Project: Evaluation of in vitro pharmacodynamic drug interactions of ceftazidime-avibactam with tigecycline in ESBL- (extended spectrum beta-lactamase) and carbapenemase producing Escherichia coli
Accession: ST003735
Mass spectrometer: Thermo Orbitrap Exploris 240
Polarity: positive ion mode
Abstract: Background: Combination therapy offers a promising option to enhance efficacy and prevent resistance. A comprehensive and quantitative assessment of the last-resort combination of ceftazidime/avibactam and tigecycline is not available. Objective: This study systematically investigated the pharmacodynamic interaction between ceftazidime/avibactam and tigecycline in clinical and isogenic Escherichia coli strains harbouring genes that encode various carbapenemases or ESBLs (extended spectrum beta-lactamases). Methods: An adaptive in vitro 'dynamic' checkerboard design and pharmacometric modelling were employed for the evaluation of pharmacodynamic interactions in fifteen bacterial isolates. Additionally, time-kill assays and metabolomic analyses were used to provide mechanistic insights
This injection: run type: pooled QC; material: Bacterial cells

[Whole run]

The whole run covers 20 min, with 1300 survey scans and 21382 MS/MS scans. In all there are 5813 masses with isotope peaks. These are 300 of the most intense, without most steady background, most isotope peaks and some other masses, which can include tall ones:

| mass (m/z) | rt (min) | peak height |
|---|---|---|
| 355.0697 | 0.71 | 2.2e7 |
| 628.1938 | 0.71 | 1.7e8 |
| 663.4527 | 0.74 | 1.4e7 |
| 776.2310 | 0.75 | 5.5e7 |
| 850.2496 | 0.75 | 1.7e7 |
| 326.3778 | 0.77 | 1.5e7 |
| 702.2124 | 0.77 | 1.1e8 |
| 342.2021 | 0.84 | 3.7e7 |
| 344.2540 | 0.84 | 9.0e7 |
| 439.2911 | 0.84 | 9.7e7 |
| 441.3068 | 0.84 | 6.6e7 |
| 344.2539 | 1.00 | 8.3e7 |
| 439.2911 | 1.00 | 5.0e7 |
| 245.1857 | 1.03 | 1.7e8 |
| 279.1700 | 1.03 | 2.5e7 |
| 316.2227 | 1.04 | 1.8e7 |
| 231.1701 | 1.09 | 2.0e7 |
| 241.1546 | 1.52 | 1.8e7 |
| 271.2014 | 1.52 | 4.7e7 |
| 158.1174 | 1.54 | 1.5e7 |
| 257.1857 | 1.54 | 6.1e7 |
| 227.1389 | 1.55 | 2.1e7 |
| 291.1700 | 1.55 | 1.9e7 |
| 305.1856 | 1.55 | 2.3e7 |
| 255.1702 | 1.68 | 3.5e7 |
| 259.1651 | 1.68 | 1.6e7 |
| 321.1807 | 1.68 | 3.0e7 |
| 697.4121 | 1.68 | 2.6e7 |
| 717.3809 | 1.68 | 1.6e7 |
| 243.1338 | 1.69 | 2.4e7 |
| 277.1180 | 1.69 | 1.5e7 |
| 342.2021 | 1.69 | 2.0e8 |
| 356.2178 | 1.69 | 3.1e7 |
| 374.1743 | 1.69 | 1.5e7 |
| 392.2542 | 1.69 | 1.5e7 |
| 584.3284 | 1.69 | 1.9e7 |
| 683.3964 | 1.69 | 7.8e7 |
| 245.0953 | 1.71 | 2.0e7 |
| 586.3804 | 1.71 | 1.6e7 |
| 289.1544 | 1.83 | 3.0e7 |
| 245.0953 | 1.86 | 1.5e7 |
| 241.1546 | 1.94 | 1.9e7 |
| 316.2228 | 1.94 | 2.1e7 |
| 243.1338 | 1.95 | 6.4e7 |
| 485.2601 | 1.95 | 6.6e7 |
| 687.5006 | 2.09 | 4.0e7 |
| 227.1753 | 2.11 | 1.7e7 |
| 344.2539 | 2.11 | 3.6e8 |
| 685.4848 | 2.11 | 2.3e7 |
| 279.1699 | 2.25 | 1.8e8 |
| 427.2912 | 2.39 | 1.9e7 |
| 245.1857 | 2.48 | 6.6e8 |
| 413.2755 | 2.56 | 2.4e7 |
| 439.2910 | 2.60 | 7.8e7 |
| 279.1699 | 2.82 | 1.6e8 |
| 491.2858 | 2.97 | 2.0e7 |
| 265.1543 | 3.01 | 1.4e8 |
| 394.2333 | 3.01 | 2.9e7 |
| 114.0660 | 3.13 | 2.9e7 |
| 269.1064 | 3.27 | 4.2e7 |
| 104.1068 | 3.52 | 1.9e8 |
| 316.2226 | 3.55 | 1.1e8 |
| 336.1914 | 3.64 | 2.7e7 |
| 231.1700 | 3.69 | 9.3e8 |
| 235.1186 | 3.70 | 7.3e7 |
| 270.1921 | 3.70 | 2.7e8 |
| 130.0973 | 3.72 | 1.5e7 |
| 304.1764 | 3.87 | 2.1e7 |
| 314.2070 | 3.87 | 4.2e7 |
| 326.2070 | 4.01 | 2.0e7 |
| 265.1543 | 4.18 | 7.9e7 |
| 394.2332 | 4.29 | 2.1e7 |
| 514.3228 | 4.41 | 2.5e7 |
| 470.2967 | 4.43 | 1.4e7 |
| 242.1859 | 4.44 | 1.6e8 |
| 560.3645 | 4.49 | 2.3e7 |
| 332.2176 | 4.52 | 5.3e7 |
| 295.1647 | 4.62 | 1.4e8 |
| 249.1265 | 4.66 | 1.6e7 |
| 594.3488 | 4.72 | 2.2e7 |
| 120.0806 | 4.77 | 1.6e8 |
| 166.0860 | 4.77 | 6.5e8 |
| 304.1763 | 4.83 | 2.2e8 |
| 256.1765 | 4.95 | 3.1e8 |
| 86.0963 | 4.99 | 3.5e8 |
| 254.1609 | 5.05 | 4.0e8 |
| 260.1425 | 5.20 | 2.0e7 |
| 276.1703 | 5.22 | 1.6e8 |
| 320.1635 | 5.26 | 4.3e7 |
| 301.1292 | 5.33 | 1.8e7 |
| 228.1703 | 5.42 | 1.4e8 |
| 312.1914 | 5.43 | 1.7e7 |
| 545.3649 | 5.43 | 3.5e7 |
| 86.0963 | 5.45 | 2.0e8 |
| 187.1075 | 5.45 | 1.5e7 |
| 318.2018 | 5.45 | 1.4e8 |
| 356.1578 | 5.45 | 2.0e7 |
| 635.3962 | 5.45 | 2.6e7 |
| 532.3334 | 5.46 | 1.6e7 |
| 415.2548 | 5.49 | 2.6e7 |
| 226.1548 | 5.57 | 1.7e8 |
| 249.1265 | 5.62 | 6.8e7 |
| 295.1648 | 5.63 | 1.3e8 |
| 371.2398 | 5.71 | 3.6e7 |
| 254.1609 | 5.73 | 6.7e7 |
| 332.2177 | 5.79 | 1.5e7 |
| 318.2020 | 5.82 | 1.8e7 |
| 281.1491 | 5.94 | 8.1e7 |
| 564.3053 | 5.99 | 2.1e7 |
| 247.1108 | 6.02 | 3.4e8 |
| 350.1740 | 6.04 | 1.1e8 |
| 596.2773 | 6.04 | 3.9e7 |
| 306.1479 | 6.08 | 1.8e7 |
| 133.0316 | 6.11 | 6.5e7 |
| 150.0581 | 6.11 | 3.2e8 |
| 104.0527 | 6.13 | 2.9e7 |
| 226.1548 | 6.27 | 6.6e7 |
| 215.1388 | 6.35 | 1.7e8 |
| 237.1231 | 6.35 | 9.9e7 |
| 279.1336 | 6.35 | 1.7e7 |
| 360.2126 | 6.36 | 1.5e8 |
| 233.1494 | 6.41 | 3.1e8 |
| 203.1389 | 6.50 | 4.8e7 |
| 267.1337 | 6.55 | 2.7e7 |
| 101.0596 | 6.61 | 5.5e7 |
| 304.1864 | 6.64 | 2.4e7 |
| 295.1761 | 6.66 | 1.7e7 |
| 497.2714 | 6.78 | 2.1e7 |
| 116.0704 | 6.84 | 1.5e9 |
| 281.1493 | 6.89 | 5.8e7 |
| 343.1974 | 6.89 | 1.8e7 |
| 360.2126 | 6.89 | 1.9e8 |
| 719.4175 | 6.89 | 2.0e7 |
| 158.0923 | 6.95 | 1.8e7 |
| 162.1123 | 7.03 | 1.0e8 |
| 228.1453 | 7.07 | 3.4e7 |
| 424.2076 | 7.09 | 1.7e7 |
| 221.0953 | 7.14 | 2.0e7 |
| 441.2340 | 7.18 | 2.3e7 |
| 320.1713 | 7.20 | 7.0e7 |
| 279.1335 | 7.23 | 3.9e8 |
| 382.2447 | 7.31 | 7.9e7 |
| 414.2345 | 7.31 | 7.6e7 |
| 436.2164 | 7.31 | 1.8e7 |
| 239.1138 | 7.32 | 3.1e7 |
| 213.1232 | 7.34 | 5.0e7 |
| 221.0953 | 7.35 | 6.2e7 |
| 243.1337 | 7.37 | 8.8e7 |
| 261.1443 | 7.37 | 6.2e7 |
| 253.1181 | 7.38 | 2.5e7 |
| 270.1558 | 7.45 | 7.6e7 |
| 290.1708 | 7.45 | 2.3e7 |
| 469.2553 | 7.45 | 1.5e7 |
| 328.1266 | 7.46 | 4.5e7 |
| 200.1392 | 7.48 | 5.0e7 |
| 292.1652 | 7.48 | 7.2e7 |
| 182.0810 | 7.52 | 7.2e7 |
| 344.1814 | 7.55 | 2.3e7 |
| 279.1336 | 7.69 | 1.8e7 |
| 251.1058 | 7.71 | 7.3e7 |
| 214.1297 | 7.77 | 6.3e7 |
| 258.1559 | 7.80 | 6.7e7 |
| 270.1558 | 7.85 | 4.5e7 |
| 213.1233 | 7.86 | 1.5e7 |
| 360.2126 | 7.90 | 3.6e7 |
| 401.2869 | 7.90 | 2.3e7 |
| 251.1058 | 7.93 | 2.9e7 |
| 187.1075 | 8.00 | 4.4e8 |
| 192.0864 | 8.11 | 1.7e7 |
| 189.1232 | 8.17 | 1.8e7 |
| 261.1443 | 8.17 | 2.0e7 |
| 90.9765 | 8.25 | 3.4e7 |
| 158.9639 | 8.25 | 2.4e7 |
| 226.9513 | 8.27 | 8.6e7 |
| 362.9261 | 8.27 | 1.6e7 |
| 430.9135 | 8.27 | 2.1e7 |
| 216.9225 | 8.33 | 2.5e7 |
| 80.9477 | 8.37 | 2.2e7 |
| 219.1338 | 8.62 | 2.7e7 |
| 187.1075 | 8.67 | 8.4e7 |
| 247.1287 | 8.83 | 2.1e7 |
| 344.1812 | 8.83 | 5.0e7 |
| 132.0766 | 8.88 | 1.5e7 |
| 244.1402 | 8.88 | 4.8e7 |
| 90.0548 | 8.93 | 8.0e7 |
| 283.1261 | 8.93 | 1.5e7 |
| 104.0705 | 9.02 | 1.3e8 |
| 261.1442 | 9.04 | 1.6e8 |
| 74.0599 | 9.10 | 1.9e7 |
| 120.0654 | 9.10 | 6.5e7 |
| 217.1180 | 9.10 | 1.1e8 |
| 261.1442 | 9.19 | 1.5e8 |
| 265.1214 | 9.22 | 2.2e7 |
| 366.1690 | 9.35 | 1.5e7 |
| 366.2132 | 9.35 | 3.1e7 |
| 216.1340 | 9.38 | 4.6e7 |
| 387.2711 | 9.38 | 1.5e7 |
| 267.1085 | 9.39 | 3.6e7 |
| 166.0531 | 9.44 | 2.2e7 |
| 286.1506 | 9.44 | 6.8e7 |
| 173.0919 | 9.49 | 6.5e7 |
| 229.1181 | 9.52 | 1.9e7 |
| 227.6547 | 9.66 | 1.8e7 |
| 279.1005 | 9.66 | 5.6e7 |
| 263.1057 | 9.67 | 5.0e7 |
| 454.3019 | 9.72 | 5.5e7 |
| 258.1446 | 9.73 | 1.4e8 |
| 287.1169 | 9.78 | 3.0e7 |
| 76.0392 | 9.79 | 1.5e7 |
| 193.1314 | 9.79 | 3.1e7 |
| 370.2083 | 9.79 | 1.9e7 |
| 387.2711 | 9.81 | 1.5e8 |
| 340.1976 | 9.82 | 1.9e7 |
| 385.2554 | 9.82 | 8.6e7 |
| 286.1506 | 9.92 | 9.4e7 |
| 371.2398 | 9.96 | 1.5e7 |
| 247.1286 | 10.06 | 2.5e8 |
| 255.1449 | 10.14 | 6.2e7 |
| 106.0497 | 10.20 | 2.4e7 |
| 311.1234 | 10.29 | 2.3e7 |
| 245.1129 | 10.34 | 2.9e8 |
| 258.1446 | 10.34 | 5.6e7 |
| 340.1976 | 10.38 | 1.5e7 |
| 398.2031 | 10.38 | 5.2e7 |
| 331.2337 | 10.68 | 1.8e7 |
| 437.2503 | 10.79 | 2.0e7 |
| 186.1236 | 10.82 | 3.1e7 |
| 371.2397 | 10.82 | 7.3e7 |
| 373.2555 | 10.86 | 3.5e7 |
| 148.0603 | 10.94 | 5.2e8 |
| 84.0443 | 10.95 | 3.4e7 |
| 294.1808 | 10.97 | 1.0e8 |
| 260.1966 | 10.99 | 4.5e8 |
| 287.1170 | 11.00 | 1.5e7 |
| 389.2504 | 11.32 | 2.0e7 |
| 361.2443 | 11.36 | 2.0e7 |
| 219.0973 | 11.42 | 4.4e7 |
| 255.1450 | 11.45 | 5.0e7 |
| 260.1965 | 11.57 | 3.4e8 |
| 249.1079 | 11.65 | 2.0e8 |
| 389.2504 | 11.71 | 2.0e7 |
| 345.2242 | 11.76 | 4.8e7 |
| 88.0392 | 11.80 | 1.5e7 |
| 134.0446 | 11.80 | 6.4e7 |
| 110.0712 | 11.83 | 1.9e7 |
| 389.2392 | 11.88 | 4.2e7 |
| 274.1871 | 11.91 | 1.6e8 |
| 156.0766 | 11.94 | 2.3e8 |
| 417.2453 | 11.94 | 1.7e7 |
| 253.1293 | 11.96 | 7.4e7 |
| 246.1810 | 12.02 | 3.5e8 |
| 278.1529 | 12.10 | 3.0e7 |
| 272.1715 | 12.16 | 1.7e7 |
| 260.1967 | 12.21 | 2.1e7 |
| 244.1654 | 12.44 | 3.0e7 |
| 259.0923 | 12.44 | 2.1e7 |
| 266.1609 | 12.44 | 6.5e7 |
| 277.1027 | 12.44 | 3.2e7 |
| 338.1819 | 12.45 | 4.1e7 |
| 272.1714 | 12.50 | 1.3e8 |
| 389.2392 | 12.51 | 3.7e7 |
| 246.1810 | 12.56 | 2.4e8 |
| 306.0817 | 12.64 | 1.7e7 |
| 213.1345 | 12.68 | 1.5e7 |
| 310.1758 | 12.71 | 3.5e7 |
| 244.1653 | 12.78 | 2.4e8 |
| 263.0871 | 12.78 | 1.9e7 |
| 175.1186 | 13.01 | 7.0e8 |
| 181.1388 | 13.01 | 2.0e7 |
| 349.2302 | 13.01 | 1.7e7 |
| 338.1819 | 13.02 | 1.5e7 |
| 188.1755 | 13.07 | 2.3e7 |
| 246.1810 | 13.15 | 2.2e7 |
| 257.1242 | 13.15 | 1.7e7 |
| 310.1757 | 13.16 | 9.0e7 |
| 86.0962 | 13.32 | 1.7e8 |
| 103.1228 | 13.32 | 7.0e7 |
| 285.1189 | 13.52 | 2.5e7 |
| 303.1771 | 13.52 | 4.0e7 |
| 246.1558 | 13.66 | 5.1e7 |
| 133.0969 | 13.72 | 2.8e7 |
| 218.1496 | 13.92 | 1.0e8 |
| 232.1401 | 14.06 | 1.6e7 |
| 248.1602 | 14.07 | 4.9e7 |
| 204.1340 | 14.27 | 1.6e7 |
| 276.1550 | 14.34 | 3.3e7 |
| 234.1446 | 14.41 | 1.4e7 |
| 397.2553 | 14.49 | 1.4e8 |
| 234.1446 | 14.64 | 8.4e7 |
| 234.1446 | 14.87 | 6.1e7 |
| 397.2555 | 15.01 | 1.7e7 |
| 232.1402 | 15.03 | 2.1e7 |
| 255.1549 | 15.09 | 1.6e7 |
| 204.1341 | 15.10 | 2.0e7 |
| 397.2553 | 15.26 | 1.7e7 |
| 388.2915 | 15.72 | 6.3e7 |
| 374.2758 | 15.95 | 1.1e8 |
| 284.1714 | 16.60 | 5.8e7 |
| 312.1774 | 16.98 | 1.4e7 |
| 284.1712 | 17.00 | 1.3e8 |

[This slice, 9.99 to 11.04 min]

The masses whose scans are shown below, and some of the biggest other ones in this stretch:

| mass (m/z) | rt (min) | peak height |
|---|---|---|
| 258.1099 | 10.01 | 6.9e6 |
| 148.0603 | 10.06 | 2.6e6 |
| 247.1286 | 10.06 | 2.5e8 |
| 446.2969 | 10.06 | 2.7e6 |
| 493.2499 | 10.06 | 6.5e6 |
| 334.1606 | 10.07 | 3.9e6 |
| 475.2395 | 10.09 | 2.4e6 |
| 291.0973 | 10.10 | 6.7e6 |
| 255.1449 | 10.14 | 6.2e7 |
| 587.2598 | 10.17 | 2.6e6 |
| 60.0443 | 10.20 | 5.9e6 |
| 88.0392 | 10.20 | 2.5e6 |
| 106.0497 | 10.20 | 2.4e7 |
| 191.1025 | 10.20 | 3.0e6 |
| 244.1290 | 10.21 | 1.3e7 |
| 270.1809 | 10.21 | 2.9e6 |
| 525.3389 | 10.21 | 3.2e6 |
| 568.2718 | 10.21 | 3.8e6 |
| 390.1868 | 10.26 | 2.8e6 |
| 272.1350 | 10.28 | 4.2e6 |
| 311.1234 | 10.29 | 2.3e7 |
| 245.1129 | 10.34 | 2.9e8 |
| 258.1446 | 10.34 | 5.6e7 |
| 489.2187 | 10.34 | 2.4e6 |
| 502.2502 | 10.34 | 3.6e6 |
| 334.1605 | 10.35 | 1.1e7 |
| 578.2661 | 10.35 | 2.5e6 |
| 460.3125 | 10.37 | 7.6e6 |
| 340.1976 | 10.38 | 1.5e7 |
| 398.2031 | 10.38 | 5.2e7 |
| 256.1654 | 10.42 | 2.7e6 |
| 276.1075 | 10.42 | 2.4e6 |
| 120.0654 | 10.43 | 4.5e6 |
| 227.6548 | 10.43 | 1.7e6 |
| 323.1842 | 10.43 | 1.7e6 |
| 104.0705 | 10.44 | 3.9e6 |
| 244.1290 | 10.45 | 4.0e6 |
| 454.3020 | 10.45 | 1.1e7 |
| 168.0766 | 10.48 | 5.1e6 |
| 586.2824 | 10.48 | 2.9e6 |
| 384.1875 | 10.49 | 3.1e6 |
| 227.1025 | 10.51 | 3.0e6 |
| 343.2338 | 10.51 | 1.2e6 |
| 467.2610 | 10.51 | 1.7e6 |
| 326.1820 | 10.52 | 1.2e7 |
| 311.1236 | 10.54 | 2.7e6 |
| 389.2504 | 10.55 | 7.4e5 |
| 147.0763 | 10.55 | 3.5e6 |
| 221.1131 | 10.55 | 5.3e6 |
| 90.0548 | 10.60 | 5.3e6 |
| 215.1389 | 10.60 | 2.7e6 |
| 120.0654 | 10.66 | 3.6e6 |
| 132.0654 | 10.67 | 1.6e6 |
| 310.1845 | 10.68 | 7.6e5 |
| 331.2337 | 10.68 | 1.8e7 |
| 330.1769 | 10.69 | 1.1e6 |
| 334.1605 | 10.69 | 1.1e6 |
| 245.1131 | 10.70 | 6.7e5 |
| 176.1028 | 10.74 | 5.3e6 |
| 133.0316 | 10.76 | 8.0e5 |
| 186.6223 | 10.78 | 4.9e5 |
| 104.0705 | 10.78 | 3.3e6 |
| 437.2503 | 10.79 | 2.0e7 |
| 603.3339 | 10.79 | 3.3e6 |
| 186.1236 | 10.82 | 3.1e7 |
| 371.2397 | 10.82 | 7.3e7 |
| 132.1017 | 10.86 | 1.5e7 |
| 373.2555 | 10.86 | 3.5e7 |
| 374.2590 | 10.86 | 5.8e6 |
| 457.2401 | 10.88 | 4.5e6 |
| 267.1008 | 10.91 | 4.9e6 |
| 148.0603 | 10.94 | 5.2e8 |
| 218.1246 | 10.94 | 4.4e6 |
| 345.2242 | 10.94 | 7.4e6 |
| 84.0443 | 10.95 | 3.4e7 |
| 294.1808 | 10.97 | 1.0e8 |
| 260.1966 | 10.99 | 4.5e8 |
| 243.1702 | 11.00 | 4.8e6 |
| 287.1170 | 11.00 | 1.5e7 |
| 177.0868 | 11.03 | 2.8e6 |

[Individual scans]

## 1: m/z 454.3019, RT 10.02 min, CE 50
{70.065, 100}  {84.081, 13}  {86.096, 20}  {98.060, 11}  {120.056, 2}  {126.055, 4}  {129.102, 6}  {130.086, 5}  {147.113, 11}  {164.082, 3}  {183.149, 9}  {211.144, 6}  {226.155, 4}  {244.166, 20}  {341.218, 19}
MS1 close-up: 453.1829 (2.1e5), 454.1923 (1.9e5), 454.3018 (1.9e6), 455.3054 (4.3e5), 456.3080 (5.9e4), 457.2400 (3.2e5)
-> C22H40N5O5+; most likely C22H39N5O5 as [M+H]+. No structure assigned. Class: Polypeptides.
Structure candidates for C22H39N5O5 [M+H]+, most likely first:
- 20% CCC(C)C(N)C(=O)N1CCCC1C(=O)N1CCCC1C(=O)NC(CCCCN)C(=O)O (in silico)
- 80% not listed
Peak formulas, by exact mass:
- 341.218: C16H29N4O4+
- 244.166: C11H22N3O3+
- 211.144: C11H19N2O2+
- 183.149: C10H19N2O+
- 147.113: C6H15N2O2+
- 130.086: C6H12NO2+
- 129.102: C6H13N2O+
- 126.055: C6H8NO2+
- 98.060: C5H8NO+
- 86.096: C5H12N+
- 84.081: C5H10N+
- 70.065: C4H8N+

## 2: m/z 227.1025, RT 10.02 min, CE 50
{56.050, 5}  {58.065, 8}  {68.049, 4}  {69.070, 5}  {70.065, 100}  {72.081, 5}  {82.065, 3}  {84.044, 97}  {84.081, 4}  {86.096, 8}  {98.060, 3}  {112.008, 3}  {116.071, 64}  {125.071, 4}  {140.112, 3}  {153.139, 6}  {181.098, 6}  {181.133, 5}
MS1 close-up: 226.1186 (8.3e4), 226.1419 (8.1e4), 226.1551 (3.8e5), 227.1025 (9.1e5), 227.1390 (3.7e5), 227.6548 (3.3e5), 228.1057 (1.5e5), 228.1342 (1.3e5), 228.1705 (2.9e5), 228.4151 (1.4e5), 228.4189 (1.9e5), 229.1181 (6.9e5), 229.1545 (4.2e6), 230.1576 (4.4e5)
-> Level 2: PyroGlu-Pro | C10H14N2O4 | [M+H]+ | O=C1CCC(C(=O)N2CCCC2C(=O)O)N1. Belongs to Carboxylic acids and derivatives.
Peak formulas, by exact mass:
- 181.098: C9H13N2O2+
- 125.071: C6H9N2O+
- 116.071: C5H10NO2+
- 84.081: C5H10N+
- 84.044: C4H6NO+ from *C1CCC(=O)N1
- 70.065: C4H8N+ pyrrolinium (proline/pyrrolidine immonium)
- 56.050: C3H6N+

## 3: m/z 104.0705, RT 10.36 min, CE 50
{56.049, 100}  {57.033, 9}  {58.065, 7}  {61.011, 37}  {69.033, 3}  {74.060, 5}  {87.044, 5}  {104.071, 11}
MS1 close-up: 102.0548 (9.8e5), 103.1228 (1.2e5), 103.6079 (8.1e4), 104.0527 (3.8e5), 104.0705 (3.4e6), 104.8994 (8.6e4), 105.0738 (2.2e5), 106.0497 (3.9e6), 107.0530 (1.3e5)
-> C4H10NO2+; most likely C4H9NO2 as [M+H]+. No structure assigned.
Structure candidates for C4H9NO2 [M+H]+, most likely first:
- 11% (3-aminooxetan-3-yl)methanol, NC1(CO)COC1
- 89% not listed
Peak formulas, by exact mass:
- 104.071: C4H10NO2+ precursor
- 87.044: C4H7O2+
- 74.060: C3H8NO+
- 58.065: C3H8N+
- 57.033: C3H5O+
- 56.049: C3H6N+

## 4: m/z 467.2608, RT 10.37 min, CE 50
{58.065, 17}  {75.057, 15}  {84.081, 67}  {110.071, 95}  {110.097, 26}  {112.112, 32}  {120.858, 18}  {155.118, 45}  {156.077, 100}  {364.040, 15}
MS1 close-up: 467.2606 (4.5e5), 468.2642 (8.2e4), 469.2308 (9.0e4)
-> Ranked ion formulas (unconfirmed): C21H35N6O6+, score 0.79. The first would be C21H34N6O6 as [M+H]+. If C21H35N6O6+: fragment formulas: 156.077 C6H10N3O2+, 155.118 C8H15N2O+, 112.112 C7H14N+, 110.097 C7H12N+, 110.071 C5H8N3+, 84.081 C5H10N+, 58.065 C3H8N+.

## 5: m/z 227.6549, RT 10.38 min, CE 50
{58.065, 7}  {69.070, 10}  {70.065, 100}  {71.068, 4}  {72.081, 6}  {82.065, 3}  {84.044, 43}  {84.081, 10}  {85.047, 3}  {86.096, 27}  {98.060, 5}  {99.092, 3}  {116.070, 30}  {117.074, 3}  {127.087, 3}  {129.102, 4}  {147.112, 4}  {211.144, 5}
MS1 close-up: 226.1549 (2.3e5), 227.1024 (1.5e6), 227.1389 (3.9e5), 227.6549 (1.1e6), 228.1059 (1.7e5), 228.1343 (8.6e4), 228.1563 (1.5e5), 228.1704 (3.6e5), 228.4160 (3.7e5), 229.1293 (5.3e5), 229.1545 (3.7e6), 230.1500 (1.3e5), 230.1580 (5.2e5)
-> Unknown.

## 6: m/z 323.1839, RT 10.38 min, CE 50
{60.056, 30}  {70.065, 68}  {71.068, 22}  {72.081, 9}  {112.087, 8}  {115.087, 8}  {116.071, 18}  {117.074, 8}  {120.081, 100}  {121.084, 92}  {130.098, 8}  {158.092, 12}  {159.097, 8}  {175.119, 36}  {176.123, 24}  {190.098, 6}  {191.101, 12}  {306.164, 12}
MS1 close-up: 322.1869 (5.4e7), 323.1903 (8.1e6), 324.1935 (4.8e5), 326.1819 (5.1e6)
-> Fragments with one fitting formula: 158.092 C6H12N3O2+, 130.098 C5H12N3O+, 120.081 C8H10N+, 116.071 C5H10NO2+, 115.087 C5H11N2O+, 112.087 C5H10N3+, 72.081 C4H10N+, 70.065 C4H8N+. The spectrum may be mixed.

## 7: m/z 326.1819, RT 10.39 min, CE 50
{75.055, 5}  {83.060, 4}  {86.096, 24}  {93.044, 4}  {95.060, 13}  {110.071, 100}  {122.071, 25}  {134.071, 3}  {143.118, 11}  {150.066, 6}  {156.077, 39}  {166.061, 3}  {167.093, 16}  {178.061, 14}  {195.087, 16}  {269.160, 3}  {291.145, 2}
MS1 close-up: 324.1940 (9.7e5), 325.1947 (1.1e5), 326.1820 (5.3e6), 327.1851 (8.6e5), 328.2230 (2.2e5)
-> [M+H]+ of C14H23N5O4; a weak lead is CCC(C)C(NC(=O)CN)C(=O)NC(Cc1cnc[nH]1)C(=O)O or something close to it. Class: Polypeptides.
Structure candidates for C14H23N5O4 [M+H]+, most likely first:
- 38% CCC(C)C(NC(=O)CN)C(=O)NC(Cc1cnc[nH]1)C(=O)O
- 5% CC(C)CC(NC(=O)CN)C(=O)NC(Cc1cnc[nH]1)C(=O)O
- 57% not listed
Peak formulas, by exact mass:
- 195.087: C8H11N4O2+
- 178.061: C8H8N3O2+
- 167.093: C7H11N4O+
- 156.077: C6H10N3O2+
- 150.066: C7H8N3O+
- 143.118: C7H15N2O+
- 122.071: C6H8N3+
- 110.071: C5H8N3+
- 95.060: C5H7N2+
- 86.096: C5H12N+
- 83.060: C4H7N2+
- 75.055: C2H7N2O+

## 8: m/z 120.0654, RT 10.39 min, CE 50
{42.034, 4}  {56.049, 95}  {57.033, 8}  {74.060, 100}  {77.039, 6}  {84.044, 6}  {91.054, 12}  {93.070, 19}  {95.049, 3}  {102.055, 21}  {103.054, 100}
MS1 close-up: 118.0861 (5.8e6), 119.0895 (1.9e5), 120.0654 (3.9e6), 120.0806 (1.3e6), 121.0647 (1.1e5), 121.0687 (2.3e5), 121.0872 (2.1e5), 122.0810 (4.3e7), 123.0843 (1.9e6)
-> [M+H]+ of C4H9NO3; best candidate, uncertain: threonine, CC(O)C(N)C(=O)O. Class: Carboxylic acids and derivatives.
Structure candidates for C4H9NO3 [M+H]+, most likely first:
- 59% threonine, CC(O)C(N)C(=O)O
- 7% O=C(O)CNCCO
- 34% not listed
Peak formulas, by exact mass:
- 102.055: C4H8NO2+
- 84.044: C4H6NO+
- 74.060: C3H8NO+
- 57.033: C3H5O+
- 56.049: C3H6N+
- 42.034: C2H4N+

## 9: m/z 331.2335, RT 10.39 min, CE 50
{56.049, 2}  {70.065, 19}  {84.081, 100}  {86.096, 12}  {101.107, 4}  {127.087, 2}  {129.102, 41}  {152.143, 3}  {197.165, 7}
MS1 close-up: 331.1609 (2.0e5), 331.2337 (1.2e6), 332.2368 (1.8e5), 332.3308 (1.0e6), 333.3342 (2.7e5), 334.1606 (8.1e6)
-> C15H31N4O4+; most likely C15H30N4O4 as [M+H]+. No structure assigned.
Structure candidates for C15H30N4O4 [M+H]+, most likely first:
- 18% Lys-Ile-Ala, CCC(C)C(NC(=O)C(N)CCCCN)C(=O)NC(C)C(=O)O
- 4% Lys-Leu-Ala, CC(C)CC(NC(=O)C(N)CCCCN)C(=O)NC(C)C(=O)O
- 78% not listed
Peak formulas, by exact mass:
- 197.165: C11H21N2O+
- 129.102: C6H13N2O+
- 101.107: C5H13N2+
- 86.096: C5H12N+
- 84.081: C5H10N+
- 70.065: C4H8N+

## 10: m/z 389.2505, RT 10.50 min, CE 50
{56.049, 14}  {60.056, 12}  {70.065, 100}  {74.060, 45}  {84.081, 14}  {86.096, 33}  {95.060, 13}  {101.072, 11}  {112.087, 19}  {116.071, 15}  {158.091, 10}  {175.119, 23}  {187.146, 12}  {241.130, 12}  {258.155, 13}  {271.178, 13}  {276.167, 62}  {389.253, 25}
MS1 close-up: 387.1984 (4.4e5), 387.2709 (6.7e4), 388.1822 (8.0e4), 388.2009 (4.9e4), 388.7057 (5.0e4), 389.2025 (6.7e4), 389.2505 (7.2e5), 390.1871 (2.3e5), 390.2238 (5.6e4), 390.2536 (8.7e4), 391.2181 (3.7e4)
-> [M+H]+ of C16H32N6O5; a weak lead is threonylisoleucylarginine, CCC(C)C(NC(=O)C(N)C(C)O)C(=O)NC(CCCN=C(N)N)C(=O)O or something close to it. Class: Polypeptides.
Peak formulas, by exact mass:
- 389.253: C16H33N6O5+ precursor
- 276.167: C10H22N5O4+
- 241.130: C10H17N4O3+
- 175.119: C6H15N4O2+
- 116.071: C5H10NO2+
- 112.087: C5H10N3+
- 101.072: C4H9N2O+
- 95.060: C5H7N2+
- 86.096: C5H12N+
- 84.081: C5H10N+
- 74.060: C3H8NO+
- 70.065: C4H8N+
- 56.049: C3H6N+

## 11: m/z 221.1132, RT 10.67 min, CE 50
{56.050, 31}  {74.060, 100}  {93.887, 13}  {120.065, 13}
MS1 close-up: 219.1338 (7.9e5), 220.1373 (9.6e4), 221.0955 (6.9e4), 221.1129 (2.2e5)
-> [M+H]+ of C8H16N2O5; a weak lead is threonyl-threonine, CC(O)C(N)C(=O)NC(C(=O)O)C(C)O or something close to it. Class: Carboxylic acids and derivatives.
Peak formulas, by exact mass:
- 120.065: C4H10NO3+
- 74.060: C3H8NO+
- 56.050: C3H6N+

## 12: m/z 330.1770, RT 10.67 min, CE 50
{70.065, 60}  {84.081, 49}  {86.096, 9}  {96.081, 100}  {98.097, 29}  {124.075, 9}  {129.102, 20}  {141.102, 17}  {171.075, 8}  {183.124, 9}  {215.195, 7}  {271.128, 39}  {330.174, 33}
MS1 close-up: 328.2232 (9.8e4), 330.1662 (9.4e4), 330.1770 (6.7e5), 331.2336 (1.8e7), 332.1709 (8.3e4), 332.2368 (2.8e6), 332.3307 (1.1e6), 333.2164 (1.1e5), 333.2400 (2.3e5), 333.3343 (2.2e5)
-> Ion formula probably C13H24N5O5+.
Peak formulas, by exact mass:
- 330.174: C13H24N5O5+ precursor
- 271.128: C12H19N2O5+
- 183.124: C8H15N4O+
- 141.102: C7H13N2O+
- 129.102: C6H13N2O+
- 124.075: C7H10NO+
- 98.097: C6H12N+
- 96.081: C6H10N+
- 86.096: C5H12N+
- 84.081: C5H10N+
- 70.065: C4H8N+

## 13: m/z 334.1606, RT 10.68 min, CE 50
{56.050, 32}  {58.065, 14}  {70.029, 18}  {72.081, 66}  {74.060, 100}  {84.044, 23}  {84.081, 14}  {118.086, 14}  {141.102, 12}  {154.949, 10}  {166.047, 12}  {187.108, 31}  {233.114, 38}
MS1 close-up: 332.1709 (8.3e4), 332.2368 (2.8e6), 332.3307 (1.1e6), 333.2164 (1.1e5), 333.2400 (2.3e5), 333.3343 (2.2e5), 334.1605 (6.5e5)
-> [M+H]+ of C13H23N3O7; a weak lead is Thr-Asp-Val, CC(C)C(NC(=O)C(CC(=O)O)NC(=O)C(N)C(C)O)C(=O)O or something close to it. Class: Carboxylic acids and derivatives.
Structure candidates for C13H23N3O7 [M+H]+, most likely first:
- 41% Thr-Asp-Val, CC(C)C(NC(=O)C(CC(=O)O)NC(=O)C(N)C(C)O)C(=O)O
- 6% Thr-Val-Asp, CC(C)C(NC(=O)C(N)C(C)O)C(=O)NC(CC(=O)O)C(=O)O
- 53% not listed
Peak formulas, by exact mass:
- 233.114: C9H17N2O5+
- 187.108: C8H15N2O3+
- 141.102: C7H13N2O+
- 118.086: C5H12NO2+
- 84.081: C5H10N+
- 84.044: C4H6NO+
- 74.060: C3H8NO+
- 72.081: C4H10N+
- 70.029: C3H4NO+
- 58.065: C3H8N+
- 56.050: C3H6N+

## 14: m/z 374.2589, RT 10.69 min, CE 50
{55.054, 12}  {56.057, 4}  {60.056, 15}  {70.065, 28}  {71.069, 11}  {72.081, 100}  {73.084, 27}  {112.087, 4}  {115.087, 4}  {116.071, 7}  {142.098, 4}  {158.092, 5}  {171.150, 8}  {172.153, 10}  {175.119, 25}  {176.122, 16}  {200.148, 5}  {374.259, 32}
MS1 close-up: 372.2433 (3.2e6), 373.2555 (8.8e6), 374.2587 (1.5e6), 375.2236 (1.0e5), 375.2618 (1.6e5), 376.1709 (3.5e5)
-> Ion formula probably C16H33N6O4+. What was isolated is the M+1 isotope of that ion.

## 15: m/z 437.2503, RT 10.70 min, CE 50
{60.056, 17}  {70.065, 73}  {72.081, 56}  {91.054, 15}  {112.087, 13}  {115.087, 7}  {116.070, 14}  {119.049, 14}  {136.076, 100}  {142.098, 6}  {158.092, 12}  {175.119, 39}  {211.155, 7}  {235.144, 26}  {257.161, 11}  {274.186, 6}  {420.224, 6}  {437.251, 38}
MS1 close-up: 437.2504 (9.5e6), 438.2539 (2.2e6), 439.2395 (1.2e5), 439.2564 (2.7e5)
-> [M+H]+ of C20H32N6O5; a weak lead is Tyr-Val-Arg, CC(C)C(NC(=O)C(N)Cc1ccc(O)cc1)C(=O)NC(CCCN=C(N)N)C(=O)O or something close to it. Class: Polypeptides.
Structure candidates for C20H32N6O5 [M+H]+, most likely first:
- 24% Tyr-Val-Arg, CC(C)C(NC(=O)C(N)Cc1ccc(O)cc1)C(=O)NC(CCCN=C(N)N)C(=O)O
- 76% not listed
Peak formulas, by exact mass:
- 437.251: C20H33N6O5+ precursor
- 420.224: C20H30N5O5+
- 274.186: C11H24N5O3+
- 257.161: C11H21N4O3+
- 235.144: C13H19N2O2+
- 211.155: C10H19N4O+
- 175.119: C6H15N4O2+
- 158.092: C6H12N3O2+
- 142.098: C6H12N3O+
- 136.076: C8H10NO+
- 119.049: C8H7O+
- 116.070: C5H10NO2+
- 115.087: C5H11N2O+
- 112.087: C5H10N3+
- 91.054: C7H7+
- 72.081: C4H10N+
- 70.065: C4H8N+

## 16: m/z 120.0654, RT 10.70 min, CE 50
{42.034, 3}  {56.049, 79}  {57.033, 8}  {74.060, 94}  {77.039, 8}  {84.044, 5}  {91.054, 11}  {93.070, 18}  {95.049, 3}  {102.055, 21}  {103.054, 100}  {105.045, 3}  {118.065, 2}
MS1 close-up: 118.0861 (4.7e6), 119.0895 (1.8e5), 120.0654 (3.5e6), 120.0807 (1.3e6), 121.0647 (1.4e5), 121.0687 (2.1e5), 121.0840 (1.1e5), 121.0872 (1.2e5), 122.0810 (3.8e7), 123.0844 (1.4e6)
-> Composition C4H10NO3+; not identified further. Class: Carboxylic acids and derivatives. May be an in-source fragment.
Peak formulas, by exact mass:
- 102.055: C4H8NO2+
- 84.044: C4H6NO+
- 74.060: C3H8NO+
- 57.033: C3H5O+
- 56.049: C3H6N+

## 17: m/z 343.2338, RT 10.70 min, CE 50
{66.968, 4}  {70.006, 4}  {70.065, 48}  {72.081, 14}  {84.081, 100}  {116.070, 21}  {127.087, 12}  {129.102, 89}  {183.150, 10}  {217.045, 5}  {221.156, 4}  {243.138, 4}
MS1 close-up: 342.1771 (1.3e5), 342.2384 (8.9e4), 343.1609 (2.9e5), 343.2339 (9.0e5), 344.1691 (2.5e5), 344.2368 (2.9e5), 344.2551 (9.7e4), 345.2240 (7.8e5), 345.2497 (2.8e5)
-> [M+H]+ of C16H30N4O4; a weak lead is Lys-Val-Pro, CC(C)C(NC(=O)C(N)CCCCN)C(=O)N1CCCC1C(=O)O or something close to it. Class: Carboxylic acids and derivatives.
Structure candidates for C16H30N4O4 [M+H]+, most likely first:
- 38% Lys-Val-Pro, CC(C)C(NC(=O)C(N)CCCCN)C(=O)N1CCCC1C(=O)O
- 3% Val-Lys-Pro, CC(C)C(N)C(=O)NC(CCCCN)C(=O)N1CCCC1C(=O)O
- 59% not listed
Peak formulas, by exact mass:
- 183.150: C10H19N2O+
- 129.102: C6H13N2O+
- 127.087: C6H11N2O+
- 116.070: C5H10NO2+
- 84.081: C5H10N+
- 72.081: C4H10N+
- 70.065: C4H8N+

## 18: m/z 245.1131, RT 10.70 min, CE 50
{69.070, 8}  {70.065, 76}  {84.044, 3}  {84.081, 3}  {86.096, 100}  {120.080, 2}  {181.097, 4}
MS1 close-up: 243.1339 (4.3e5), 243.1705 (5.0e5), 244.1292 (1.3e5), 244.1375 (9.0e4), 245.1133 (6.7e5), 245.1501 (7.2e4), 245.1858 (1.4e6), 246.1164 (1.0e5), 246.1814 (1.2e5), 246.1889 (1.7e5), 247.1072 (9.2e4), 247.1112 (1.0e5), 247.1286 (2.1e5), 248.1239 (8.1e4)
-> Ion formula probably C10H17N2O5+. Class: Carboxylic acids and derivatives. The spectrum may be mixed.
Structure candidates for C10H16N2O5 [M+H]+, most likely first:
- 13% Prolylglutamic acid, O=C(O)CCC(NC(=O)C1CCCN1)C(=O)O
- 3% Glu-Pro, NC(CCC(=O)O)C(=O)N1CCCC1C(=O)O
- 84% not listed
Peak formulas, by exact mass:
- 86.096: C5H12N+
- 70.065: C4H8N+
- 69.070: C5H9+

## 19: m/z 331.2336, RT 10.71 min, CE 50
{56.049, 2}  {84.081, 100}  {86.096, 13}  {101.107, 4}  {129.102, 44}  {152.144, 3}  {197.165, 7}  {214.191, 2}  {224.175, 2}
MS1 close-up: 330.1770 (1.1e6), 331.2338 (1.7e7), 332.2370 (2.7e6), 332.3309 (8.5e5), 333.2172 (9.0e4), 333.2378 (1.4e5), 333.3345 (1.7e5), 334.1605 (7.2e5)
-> [M+H]+ of C15H30N4O4; a weak lead is Lys-Ala-Leu, CC(C)CC(NC(=O)C(C)NC(=O)C(N)CCCCN)C(=O)O or something close to it. Class: Polypeptides.
Peak formulas, by exact mass:
- 197.165: C11H21N2O+
- 129.102: C6H13N2O+
- 86.096: C5H12N+
- 84.081: C5H10N+

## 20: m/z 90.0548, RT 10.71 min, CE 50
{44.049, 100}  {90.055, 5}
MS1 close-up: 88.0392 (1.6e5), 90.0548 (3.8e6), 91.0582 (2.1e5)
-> [M+H]+ of C3H7NO2; best candidate, uncertain: Alanine, CC(N)C(=O)O. Class: Carboxylic acids and derivatives.
Structure candidates for C3H7NO2 [M+H]+, most likely first:
- 51% Alanine, CC(N)C(=O)O
- 13% Sarcosine, CNCC(=O)O
- 36% not listed
Peak formulas, by exact mass:
- 90.055: C3H8NO2+ precursor
- 44.049: C2H6N+

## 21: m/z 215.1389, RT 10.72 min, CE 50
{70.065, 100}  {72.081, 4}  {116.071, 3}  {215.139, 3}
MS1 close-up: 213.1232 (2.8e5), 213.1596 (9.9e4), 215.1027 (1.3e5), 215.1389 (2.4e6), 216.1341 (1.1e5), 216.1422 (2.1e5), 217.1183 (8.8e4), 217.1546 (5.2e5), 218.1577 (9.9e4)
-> Likely H-Pro-Val-OH, CC(C)C(NC(=O)C1CCCN1)C(=O)O or a close isomer (C10H18N2O3, [M+H]+). Class: Carboxylic acids and derivatives.
Peak formulas, by exact mass:
- 215.139: C10H19N2O3+ precursor
- 70.065: C4H8N+

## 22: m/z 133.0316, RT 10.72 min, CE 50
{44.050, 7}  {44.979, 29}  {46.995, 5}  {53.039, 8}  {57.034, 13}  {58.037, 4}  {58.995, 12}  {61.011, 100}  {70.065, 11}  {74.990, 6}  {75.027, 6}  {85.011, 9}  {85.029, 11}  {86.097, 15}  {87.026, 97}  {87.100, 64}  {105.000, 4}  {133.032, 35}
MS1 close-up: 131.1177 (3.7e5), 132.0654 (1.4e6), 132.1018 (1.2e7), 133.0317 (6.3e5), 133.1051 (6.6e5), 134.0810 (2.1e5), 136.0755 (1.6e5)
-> Precursor loses CH2O2 to 87.026. Fragments with one fitting formula: 85.029 C4H5O2+, 57.034 C3H5O+, 53.039 C4H5+. The spectrum may be mixed.

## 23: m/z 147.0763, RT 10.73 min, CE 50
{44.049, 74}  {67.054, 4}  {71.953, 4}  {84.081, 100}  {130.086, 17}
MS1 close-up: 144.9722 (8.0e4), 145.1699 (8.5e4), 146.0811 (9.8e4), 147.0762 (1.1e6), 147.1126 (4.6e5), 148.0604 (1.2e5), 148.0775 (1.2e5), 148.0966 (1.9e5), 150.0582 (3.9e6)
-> C5H11N2O3+; most likely C5H10N2O3 as [M+H]+. No structure assigned.

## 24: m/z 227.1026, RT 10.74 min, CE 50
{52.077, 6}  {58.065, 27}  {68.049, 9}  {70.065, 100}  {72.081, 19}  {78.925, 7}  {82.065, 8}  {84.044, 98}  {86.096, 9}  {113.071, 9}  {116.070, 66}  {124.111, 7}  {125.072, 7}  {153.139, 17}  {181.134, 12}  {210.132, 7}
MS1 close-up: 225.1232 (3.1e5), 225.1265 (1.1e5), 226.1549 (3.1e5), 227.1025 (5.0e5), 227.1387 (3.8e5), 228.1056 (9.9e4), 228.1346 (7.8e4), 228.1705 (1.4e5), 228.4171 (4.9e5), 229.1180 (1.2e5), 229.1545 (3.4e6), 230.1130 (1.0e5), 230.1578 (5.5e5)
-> Likely PyroGlu-Pro, O=C1CCC(C(=O)N2CCCC2C(=O)O)N1 or a close isomer (C10H14N2O4, [M+H]+). Class: Carboxylic acids and derivatives.
Structure candidates, most likely first:
- 39% PyroGlu-Pro, O=C1CCC(C(=O)N2CCCC2C(=O)O)N1 as [M+H]+
- 6% Glu-Pro, NC(CCC(=O)O)C(=O)N1CCCC1C(=O)O as [M+H-H2O]+
- 55% not listed
Peak formulas, by exact mass:
- 124.111: C8H14N+
- 116.070: C5H10NO2+
- 113.071: C5H9N2O+
- 86.096: C5H12N+
- 84.044: C4H6NO+
- 82.065: C5H8N+
- 72.081: C4H10N+
- 70.065: C4H8N+
- 68.049: C4H6N+
- 58.065: C3H8N+

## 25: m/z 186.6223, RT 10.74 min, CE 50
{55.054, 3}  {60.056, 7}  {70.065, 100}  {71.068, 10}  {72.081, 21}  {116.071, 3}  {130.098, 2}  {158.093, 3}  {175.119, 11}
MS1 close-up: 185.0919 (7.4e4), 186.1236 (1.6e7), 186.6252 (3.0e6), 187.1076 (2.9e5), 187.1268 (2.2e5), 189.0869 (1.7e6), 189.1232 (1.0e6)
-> Not annotated. The spectrum may be mixed.

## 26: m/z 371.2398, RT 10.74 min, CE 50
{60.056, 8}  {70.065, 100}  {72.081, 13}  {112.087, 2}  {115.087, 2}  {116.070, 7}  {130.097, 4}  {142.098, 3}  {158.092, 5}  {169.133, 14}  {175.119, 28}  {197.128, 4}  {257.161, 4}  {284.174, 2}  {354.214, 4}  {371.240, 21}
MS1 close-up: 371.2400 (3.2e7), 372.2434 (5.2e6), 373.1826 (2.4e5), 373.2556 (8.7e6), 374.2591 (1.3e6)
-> [M+H]+ of C16H30N6O4; a weak lead is prolylvalylarginine, CC(C)C(NC(=O)C1CCCN1)C(=O)NC(CCCN=C(N)N)C(=O)O or something close to it. Class: Polypeptides.
Peak formulas, by exact mass:
- 371.240: C16H31N6O4+ precursor
- 354.214: C16H28N5O4+
- 197.128: C10H17N2O2+
- 175.119: C6H15N4O2+
- 169.133: C9H17N2O+
- 158.092: C6H12N3O2+
- 116.070: C5H10NO2+
- 72.081: C4H10N+
- 70.065: C4H8N+

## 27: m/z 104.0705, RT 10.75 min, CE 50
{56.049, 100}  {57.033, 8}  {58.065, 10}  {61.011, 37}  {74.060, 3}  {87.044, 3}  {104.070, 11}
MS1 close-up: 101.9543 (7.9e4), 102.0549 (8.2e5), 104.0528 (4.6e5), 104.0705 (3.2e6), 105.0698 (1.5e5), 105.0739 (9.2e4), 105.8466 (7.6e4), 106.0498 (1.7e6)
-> C4H10NO2+; most likely C4H9NO2 as [M+H]+. No structure assigned.
Structure candidates for C4H9NO2 [M+H]+, most likely first:
- 11% (3-aminooxetan-3-yl)methanol, NC1(CO)COC1
- 89% not listed
Peak formulas, by exact mass:
- 104.070: C4H10NO2+ precursor
- 58.065: C3H8N+
- 57.033: C3H5O+
- 56.049: C3H6N+

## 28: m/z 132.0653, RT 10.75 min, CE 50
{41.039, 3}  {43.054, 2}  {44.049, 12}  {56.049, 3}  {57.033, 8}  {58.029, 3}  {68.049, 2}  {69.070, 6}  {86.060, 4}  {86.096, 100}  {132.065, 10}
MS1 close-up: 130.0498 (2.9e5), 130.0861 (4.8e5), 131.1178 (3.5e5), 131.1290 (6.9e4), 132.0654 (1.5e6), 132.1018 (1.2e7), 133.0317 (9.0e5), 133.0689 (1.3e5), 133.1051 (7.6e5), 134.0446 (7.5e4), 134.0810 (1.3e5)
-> Composition C5H10NO3+; not identified further. Some main peaks are unassigned, so the spectrum may be mixed. The spectrum may be mixed.

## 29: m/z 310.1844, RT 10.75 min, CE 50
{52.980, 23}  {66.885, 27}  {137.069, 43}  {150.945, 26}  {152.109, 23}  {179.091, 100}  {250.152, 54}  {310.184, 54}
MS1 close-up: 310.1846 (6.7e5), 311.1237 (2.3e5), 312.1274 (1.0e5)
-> C12H25N5NaO3+; most likely C12H25N5O3 as [M+Na]+. No structure assigned. Class: Carboxylic acids and derivatives. This scan alone may not settle the call.
Peak formulas, by exact mass:
- 310.184: C12H25N5NaO3+ precursor
- 250.152: C11H21N3NaO2+
- 179.091: C6H12N4NaO+
- 137.069: C5H10N2NaO+

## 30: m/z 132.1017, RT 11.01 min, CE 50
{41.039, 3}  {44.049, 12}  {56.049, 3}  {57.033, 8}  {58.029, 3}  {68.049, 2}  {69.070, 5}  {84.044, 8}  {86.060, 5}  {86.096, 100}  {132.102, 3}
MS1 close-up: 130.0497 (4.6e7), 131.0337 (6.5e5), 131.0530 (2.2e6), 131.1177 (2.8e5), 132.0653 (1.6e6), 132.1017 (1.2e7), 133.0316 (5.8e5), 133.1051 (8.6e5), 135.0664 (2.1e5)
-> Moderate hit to Leucine, CC(C)CC(N)C(=O)O; C6H13NO2 as [M+H]+. The formula is firmer than the structure. The isomer Norleucine (CCCCC(N)C(=O)O) fits about as well. Belongs to Organic acids and derivatives / Carboxylic acids and derivatives.
Peak formulas, by exact mass:
- 132.102: C6H14NO2+ precursor
- 86.096: C5H12N+
- 69.070: C5H9+
- 44.049: C2H6N+
- 41.039: C3H5+

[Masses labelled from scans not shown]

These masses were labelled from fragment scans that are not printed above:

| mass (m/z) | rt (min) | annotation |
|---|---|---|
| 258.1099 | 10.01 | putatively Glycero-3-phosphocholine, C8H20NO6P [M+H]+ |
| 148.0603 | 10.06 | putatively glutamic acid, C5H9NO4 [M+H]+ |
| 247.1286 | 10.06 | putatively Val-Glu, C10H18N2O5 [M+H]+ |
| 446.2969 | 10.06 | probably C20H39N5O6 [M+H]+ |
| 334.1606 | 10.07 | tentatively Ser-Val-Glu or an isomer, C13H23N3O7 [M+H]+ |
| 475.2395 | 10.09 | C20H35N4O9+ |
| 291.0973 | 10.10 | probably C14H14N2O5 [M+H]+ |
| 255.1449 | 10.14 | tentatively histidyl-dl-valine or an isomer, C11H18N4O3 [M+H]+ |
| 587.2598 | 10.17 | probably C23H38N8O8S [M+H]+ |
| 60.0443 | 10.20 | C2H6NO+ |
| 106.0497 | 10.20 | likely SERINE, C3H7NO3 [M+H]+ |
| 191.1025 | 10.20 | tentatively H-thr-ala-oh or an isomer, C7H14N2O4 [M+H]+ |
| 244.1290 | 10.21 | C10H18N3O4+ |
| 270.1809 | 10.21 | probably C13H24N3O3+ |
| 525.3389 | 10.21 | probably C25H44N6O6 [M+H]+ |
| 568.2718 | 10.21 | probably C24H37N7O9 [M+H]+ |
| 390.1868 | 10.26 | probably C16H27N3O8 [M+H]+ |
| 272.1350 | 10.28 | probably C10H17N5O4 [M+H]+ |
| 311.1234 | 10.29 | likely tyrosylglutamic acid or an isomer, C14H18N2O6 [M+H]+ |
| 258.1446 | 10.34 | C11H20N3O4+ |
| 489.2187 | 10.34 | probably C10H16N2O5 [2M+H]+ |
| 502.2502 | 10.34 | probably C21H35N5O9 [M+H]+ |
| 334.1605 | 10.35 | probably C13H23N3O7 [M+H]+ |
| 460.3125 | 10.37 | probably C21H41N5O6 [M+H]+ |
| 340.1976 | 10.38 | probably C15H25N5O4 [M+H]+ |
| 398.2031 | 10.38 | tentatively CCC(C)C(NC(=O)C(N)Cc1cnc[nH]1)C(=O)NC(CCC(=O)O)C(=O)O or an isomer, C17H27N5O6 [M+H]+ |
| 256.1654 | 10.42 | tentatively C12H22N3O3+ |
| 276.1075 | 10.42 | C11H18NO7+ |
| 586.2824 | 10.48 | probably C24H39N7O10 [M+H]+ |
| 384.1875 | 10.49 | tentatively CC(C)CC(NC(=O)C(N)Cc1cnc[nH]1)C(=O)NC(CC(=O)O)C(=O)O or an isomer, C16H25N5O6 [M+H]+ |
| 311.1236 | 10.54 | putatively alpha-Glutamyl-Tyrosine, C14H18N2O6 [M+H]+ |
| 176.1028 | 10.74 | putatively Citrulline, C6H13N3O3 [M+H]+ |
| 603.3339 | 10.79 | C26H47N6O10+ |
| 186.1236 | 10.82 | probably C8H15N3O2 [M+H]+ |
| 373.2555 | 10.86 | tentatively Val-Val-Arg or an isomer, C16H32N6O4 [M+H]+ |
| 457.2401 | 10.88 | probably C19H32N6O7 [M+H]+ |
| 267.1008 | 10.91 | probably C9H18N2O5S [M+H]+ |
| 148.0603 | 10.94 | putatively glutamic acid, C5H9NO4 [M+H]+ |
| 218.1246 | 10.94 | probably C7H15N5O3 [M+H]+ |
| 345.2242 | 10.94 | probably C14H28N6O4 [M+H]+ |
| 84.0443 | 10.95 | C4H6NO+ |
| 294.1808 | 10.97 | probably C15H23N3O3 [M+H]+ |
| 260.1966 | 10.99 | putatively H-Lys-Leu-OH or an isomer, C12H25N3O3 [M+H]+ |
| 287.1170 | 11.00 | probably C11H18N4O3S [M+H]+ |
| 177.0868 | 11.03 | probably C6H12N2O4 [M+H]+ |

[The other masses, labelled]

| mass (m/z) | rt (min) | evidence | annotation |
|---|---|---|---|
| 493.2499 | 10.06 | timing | probably [2M+H]+ of the molecule that gives 247.1286 (putatively Val-Glu) |
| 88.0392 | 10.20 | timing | probably [M+H-H2O]+ of the molecule that gives 106.0497 (likely SERINE) |
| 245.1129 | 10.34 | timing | probably [M+H]+ of the molecule that gives 489.2187 (C10H16N2O5) |
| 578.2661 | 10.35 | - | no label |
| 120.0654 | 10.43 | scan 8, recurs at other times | tentatively threonine, C4H9NO3 [M+H]+ (perhaps background, or a peak's tail) |
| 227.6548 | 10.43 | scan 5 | no label |
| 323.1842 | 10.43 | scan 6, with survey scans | probably an isotope peak of 322.1870 |
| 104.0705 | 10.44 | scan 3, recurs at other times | probably C4H9NO2 [M+H]+ (perhaps background, or a peak's tail) |
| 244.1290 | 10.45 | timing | probably [M+NH4]+ of the molecule that gives 227.1025 (putatively PyroGlu-Pro) |
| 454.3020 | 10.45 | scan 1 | probably C22H39N5O5 [M+H]+ |
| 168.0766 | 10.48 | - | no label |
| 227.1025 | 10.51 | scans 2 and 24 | putatively PyroGlu-Pro, C10H14N2O4 [M+H]+ |
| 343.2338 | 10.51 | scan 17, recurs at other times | tentatively Lys-Val-Pro or an isomer, C16H30N4O4 [M+H]+ (perhaps background, or a peak's tail) |
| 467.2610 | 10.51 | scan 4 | no label |
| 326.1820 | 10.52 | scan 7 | tentatively CCC(C)C(NC(=O)CN)C(=O)NC(Cc1cnc[nH]1)C(=O)O or an isomer, C14H23N5O4 [M+H]+ |
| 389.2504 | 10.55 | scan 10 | tentatively threonylisoleucylarginine or an isomer, C16H32N6O5 [M+H]+ |
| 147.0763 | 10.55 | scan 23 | probably C5H10N2O3 [M+H]+ |
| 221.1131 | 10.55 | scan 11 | tentatively threonyl-threonine or an isomer, C8H16N2O5 [M+H]+ |
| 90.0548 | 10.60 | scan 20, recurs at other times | tentatively Alanine, C3H7NO2 [M+H]+ (perhaps background, or a peak's tail) |
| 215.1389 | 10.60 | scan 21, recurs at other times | likely H-Pro-Val-OH or an isomer, C10H18N2O3 [M+H]+ (perhaps background, or a peak's tail) |
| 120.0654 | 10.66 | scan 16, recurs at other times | C4H10NO3+ (perhaps background, or a peak's tail) |
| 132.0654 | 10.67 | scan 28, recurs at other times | probably C5H10NO3+ (the spectrum may be mixed) (perhaps background, or a peak's tail) |
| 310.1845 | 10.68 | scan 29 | probably C12H25N5O3 [M+Na]+ |
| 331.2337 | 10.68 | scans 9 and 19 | tentatively Lys-Ala-Leu or an isomer, C15H30N4O4 [M+H]+ |
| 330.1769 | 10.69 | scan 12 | tentatively C13H24N5O5+ |
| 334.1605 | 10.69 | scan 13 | tentatively Thr-Asp-Val or an isomer, C13H23N3O7 [M+H]+ |
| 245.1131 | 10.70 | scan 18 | tentatively C10H17N2O5+ (the spectrum may be mixed) |
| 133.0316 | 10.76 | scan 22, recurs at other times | no label (perhaps background, or a peak's tail) |
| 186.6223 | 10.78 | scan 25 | no label |
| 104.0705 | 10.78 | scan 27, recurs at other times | probably C4H9NO2 [M+H]+ (perhaps background, or a peak's tail) |
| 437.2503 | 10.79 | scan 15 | tentatively Tyr-Val-Arg or an isomer, C20H32N6O5 [M+H]+ |
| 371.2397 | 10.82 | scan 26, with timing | tentatively prolylvalylarginine or an isomer, C16H30N6O4 [M+H]+, though it may just be [2M+H]+ of the molecule that gives 186.1236 (C8H15N3O2) |
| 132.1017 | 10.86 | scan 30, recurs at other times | tentatively Leucine or an isomer, C6H13NO2 [M+H]+ (perhaps background, or a peak's tail) |
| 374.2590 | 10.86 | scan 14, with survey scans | probably an isotope peak of 373.2555 |
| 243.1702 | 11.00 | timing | probably [M+H-NH3]+ of the molecule that gives 260.1966 (putatively H-Lys-Leu-OH or an isomer) |

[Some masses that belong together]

- At 10.06 min, 2 masses probably come from one molecule, putatively Val-Glu (C10H18N2O5): 247.1286 [M+H]+ and 493.2499 [2M+H]+.
- At 10.20 min, 2 masses probably come from one molecule, likely SERINE (C3H7NO3): 106.0497 [M+H]+ and 88.0392 [M+H-H2O]+.
- At 10.34 min, 2 masses probably come from one molecule, C10H16N2O5: 489.2187 [2M+H]+ and 245.1129 [M+H]+.
- At 10.51 min, 2 masses probably come from one molecule, putatively PyroGlu-Pro (C10H14N2O4): 227.1025 [M+H]+ and 244.1290 [M+NH4]+.
- At 10.99 min, 2 masses probably come from one molecule, putatively H-Lys-Leu-OH or an isomer (C12H25N3O3): 260.1966 [M+H]+ and 243.1702 [M+H-NH3]+.